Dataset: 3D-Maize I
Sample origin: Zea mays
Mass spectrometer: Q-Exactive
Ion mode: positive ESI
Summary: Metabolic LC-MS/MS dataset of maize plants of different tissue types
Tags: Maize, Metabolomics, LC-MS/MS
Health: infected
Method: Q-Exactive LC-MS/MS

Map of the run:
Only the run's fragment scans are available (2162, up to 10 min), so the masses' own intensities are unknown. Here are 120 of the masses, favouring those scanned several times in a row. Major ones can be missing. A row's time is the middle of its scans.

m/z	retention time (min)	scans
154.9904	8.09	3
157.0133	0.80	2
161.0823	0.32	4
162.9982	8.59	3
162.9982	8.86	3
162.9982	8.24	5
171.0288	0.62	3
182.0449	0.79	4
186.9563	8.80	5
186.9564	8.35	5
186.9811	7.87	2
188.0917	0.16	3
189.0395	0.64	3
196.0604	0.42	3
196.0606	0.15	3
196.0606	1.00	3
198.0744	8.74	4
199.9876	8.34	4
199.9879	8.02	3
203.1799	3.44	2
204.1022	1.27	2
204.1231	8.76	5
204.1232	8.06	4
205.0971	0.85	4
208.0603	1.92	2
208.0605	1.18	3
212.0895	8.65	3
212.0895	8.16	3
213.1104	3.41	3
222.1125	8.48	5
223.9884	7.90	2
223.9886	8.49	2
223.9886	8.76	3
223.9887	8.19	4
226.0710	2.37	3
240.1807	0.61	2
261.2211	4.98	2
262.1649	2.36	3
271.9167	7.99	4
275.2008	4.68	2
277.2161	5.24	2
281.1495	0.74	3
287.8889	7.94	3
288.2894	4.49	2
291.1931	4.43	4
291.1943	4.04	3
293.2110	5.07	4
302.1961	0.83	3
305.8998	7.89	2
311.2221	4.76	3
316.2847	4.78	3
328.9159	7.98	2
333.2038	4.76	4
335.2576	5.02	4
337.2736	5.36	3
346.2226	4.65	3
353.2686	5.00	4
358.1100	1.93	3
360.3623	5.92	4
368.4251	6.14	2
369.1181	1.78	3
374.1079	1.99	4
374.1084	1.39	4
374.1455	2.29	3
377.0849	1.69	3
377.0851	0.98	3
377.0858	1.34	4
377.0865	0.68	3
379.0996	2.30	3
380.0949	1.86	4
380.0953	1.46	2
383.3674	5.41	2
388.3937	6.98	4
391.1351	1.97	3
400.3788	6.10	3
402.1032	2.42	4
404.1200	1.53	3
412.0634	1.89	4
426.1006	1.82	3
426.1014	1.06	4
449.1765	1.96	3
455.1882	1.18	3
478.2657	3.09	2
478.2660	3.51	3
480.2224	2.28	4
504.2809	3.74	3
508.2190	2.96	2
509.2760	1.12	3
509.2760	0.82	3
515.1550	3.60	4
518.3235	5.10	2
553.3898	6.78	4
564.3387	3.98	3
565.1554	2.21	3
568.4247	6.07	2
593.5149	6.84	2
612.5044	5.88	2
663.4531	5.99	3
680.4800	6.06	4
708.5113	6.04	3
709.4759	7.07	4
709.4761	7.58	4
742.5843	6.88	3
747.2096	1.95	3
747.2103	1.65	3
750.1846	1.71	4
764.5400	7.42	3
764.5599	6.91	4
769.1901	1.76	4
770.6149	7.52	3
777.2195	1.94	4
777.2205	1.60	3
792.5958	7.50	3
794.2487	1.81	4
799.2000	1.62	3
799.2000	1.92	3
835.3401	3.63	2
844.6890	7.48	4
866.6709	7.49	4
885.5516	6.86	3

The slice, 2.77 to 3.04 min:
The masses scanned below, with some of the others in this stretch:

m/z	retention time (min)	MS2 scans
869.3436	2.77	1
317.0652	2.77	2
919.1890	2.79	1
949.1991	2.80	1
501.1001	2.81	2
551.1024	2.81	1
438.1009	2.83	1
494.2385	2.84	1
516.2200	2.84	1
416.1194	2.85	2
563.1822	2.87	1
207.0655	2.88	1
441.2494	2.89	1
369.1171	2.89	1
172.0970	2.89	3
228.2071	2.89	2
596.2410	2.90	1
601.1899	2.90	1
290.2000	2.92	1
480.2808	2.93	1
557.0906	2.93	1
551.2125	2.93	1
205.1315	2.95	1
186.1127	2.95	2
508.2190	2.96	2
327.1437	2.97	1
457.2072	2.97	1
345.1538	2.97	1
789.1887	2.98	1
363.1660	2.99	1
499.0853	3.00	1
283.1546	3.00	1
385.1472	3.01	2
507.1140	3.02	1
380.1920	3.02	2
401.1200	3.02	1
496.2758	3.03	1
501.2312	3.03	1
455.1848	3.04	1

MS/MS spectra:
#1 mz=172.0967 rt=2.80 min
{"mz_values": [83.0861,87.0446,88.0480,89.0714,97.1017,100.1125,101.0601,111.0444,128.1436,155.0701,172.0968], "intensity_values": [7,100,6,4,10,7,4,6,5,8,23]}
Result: Composition C8H14NO3+; not identified further.

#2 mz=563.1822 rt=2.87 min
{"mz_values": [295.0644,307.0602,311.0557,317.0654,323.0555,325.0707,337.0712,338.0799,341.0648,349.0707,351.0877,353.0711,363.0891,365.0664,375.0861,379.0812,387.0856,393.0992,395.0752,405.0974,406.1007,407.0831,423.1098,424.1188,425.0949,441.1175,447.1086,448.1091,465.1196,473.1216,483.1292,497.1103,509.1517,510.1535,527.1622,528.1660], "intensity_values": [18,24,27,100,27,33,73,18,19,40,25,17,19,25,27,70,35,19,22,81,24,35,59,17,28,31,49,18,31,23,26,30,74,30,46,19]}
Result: Mass differences fit 2 H2O to 527.1622, 3 H2O to 509.1517.

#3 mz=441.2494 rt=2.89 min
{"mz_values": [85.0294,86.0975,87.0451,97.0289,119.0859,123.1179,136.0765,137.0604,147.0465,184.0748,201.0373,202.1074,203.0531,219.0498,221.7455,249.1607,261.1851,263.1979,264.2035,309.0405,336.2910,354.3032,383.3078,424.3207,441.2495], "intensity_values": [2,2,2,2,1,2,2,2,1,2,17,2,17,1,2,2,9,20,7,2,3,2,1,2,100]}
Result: By mass alone: 137.0604 C8H9O2+, 136.0765 C8H10NO+, 119.0859 C9H11+, 97.0289 C5H5O2+.

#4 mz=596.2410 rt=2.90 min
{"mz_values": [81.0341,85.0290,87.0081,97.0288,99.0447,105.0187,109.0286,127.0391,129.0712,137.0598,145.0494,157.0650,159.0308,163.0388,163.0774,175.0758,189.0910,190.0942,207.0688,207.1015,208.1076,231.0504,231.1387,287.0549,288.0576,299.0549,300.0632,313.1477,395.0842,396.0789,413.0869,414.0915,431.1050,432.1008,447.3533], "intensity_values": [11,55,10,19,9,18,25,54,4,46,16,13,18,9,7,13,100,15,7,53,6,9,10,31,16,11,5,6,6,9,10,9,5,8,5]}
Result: By mass alone: 127.0391 C6H7O3+, 109.0286 C6H5O2+, 105.0187 C3H5O4+, 97.0288 C5H5O2+, 85.0290 C4H5O2+.

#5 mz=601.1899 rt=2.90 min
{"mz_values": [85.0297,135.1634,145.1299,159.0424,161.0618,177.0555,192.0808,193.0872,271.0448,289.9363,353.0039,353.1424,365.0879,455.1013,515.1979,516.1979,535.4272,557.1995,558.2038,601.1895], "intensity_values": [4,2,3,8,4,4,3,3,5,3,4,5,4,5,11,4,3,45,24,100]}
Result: Mass differences fit CO2 to 557.1995. Ion formula probably C28H34NaO13+. A better scan would help confirm this.

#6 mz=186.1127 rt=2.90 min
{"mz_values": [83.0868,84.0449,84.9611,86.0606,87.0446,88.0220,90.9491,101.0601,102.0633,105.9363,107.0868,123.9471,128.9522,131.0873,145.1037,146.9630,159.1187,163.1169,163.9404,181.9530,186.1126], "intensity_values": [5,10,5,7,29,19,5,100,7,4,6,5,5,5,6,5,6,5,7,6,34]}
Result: Ion formula probably C9H16NO3+.

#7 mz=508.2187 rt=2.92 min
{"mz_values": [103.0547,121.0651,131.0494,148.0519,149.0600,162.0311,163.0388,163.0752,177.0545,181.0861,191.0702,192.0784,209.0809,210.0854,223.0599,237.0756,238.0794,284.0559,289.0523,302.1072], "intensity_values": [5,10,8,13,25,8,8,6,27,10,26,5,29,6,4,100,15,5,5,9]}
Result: Assigned product ions: 237.0756 C12H13O5+, 209.0809 C11H13O4+, 191.0702 C11H11O3+, 181.0861 C10H13O3+, 177.0545 C10H9O3+, 149.0600 C9H9O2+. Ion C25H34NO10+, likely [M+NH4]+ of C25H30O10; structure open.

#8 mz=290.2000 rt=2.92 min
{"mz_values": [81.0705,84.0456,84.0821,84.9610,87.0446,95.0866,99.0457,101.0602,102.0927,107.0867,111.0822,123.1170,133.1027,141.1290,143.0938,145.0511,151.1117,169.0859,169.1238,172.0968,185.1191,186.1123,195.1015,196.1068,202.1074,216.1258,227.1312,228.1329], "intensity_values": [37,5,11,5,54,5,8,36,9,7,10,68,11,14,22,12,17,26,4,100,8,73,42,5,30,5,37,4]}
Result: By mass alone: 123.1170 C9H15+, 87.0446 C4H7O2+, 81.0705 C6H9+.

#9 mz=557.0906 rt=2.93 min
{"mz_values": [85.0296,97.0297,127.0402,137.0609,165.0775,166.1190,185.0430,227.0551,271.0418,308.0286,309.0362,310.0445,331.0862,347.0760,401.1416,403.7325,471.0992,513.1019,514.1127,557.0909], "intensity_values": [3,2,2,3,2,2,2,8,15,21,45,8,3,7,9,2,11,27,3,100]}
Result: Mass differences fit CO2 to 513.1019. Ion C24H22NaO14+, likely [M+Na]+ of C24H22O14; structure open.

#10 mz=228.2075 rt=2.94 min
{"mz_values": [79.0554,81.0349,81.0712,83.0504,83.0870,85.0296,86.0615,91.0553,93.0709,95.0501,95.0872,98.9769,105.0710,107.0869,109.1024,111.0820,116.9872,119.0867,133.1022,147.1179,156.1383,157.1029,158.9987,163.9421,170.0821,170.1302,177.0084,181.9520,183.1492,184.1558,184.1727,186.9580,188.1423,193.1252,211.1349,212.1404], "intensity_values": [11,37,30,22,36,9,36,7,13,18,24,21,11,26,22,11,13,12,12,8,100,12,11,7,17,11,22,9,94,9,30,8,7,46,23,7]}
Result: Mass differences fit C2H7N to 183.1492. Ion formula probably C12H26N3O+. A better scan would help confirm this.

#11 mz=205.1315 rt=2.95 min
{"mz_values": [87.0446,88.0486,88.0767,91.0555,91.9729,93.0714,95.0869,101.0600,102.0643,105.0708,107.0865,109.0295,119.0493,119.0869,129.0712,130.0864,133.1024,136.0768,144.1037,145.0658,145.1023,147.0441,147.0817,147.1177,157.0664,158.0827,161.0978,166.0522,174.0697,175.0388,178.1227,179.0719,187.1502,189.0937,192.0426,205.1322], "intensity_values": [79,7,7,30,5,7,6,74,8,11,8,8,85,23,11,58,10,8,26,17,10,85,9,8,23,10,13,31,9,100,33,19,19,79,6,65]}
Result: Composition C10H18N2NaO+; not identified further. A better scan would help confirm this. Much of the strong signal is not assigned to this ion.

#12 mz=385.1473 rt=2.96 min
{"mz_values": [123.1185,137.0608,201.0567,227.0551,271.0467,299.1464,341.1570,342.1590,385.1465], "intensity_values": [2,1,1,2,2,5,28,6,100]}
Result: Mass differences fit CO2 to 341.1570, C3H2O3 to 299.1464. Fragments: 341.1570 C15H26NaO7+, 299.1464 C13H24NaO6+, 227.0551 C10H11O6+, 137.0608 C8H9O2+. Ion formula probably C16H26NaO9+.

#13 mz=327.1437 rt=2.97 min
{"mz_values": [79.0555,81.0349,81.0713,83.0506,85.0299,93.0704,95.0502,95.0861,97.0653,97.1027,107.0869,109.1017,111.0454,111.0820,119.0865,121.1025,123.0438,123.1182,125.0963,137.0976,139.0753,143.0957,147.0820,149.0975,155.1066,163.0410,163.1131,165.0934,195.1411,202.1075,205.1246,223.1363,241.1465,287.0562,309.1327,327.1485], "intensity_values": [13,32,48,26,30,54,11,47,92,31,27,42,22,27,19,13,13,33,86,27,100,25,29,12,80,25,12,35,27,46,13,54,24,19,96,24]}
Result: Mass differences fit H2O to 309.1327. Ion formula probably C16H23O7+.

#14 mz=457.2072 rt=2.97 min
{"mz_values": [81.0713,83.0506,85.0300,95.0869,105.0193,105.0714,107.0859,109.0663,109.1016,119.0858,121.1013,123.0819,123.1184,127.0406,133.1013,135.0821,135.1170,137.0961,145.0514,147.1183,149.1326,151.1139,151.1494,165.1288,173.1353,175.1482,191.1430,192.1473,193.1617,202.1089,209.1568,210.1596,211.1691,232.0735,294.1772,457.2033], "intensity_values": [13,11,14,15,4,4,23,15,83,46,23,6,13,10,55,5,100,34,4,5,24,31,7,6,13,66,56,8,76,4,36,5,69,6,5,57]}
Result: Mass differences fit C12H20O10 to 133.1013. By mass alone: 137.0961 C9H13O+, 135.1170 C10H15+, 133.1013 C10H13+, 119.0858 C9H11+, 109.1016 C8H13+.

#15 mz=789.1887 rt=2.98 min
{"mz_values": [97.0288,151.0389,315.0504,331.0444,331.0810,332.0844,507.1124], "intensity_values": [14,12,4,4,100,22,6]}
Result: Assigned ions: 331.0810 C17H15O7+, 331.0444 C16H11O8+, 315.0504 C16H11O7+, 151.0389 C8H7O3+, 97.0288 C5H5O2+. Ion C36H37O20+, likely [M+H]+ of C36H36O20; structure open.

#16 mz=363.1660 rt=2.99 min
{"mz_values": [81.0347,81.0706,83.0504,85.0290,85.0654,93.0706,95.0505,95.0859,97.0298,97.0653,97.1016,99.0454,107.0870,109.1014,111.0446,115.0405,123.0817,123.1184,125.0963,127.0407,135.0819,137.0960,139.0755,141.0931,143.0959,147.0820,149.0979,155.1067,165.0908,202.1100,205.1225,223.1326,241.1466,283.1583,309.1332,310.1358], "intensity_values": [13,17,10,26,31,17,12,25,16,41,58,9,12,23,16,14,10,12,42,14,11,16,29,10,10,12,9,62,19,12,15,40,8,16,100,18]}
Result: Ion formula probably C16H27O9+. This ion alone may not settle the call.

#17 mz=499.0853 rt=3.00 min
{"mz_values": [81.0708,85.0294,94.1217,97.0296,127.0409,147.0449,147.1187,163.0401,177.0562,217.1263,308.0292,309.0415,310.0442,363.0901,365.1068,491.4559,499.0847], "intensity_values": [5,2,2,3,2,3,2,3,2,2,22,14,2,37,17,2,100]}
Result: Ion formula probably C22H20NaO12+. A better scan would help confirm this.

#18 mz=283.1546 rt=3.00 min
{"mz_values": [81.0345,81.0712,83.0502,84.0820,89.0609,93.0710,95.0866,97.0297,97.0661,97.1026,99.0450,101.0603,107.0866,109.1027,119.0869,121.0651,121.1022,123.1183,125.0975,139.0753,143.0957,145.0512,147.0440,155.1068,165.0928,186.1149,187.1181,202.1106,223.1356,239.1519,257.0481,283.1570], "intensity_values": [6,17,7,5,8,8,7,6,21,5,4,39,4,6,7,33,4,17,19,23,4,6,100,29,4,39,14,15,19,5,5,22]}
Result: Ion formula probably C15H23O5+. This ion alone may not settle the call.

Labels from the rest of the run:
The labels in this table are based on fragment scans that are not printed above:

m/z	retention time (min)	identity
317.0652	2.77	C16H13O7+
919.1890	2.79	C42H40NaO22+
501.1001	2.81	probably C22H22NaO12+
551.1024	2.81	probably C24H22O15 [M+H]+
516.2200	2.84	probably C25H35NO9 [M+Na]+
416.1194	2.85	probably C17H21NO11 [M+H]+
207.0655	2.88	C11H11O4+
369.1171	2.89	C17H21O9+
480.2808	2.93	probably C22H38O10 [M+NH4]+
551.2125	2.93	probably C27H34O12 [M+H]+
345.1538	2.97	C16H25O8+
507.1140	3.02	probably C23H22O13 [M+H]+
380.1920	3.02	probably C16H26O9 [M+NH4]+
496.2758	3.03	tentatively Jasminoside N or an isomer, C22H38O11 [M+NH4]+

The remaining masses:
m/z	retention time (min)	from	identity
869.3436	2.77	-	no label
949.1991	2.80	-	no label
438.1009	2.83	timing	probably [M+Na]+ of the molecule that gives 416.1194 (C17H21NO11)
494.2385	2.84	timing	probably [M+H]+ of the molecule that gives 516.2200 (C25H35NO9)
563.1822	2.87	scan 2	no label
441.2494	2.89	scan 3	no label
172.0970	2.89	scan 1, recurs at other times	C8H14NO3+ (perhaps background, or a peak's tail)
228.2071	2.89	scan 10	tentatively C12H26N3O+
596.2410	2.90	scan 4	no label
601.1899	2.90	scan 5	tentatively C28H34NaO13+
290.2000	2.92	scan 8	no label
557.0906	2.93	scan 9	probably C24H22O14 [M+Na]+
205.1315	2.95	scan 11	probably C10H18N2NaO+ (the spectrum may be mixed)
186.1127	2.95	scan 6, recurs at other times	tentatively C9H16NO3+ (perhaps background, or a peak's tail)
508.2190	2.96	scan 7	probably C25H30O10 [M+NH4]+
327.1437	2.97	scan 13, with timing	probably [M+H-2H2O]+ of the molecule that gives 380.1920 (C16H26O9)
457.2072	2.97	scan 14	no label
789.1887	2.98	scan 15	probably C36H36O20 [M+H]+
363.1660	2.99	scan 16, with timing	probably [M+H]+ of the molecule that gives 380.1920 (C16H26O9)
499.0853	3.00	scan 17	tentatively C22H20NaO12+
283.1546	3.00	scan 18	tentatively C15H23O5+
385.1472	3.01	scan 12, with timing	probably [M+Na]+ of the molecule that gives 380.1920 (C16H26O9)
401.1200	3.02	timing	probably [M+K]+ of the molecule that gives 380.1920 (C16H26O9)
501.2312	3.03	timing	probably [M+Na]+ of the molecule that gives 496.2758 (tentatively Jasminoside N or an isomer)
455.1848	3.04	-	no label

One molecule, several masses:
- At 2.84 min, 2 masses probably come from one molecule, C25H35NO9: 516.2200 [M+Na]+ and 494.2385 [M+H]+.
- At 2.85 min, 2 masses probably come from one molecule, C17H21NO11: 416.1194 [M+H]+ and 438.1009 [M+Na]+.
- At 3.02 min, 5 masses probably come from one molecule, C16H26O9: 380.1920 [M+NH4]+, 363.1660 [M+H]+, 385.1472 [M+Na]+, 401.1200 [M+K]+ and 327.1437 [M+H-2H2O]+.
- At 3.03 min, 2 masses probably come from one molecule, tentatively Jasminoside N or an isomer (C22H38O11): 496.2758 [M+NH4]+ and 501.2312 [M+Na]+.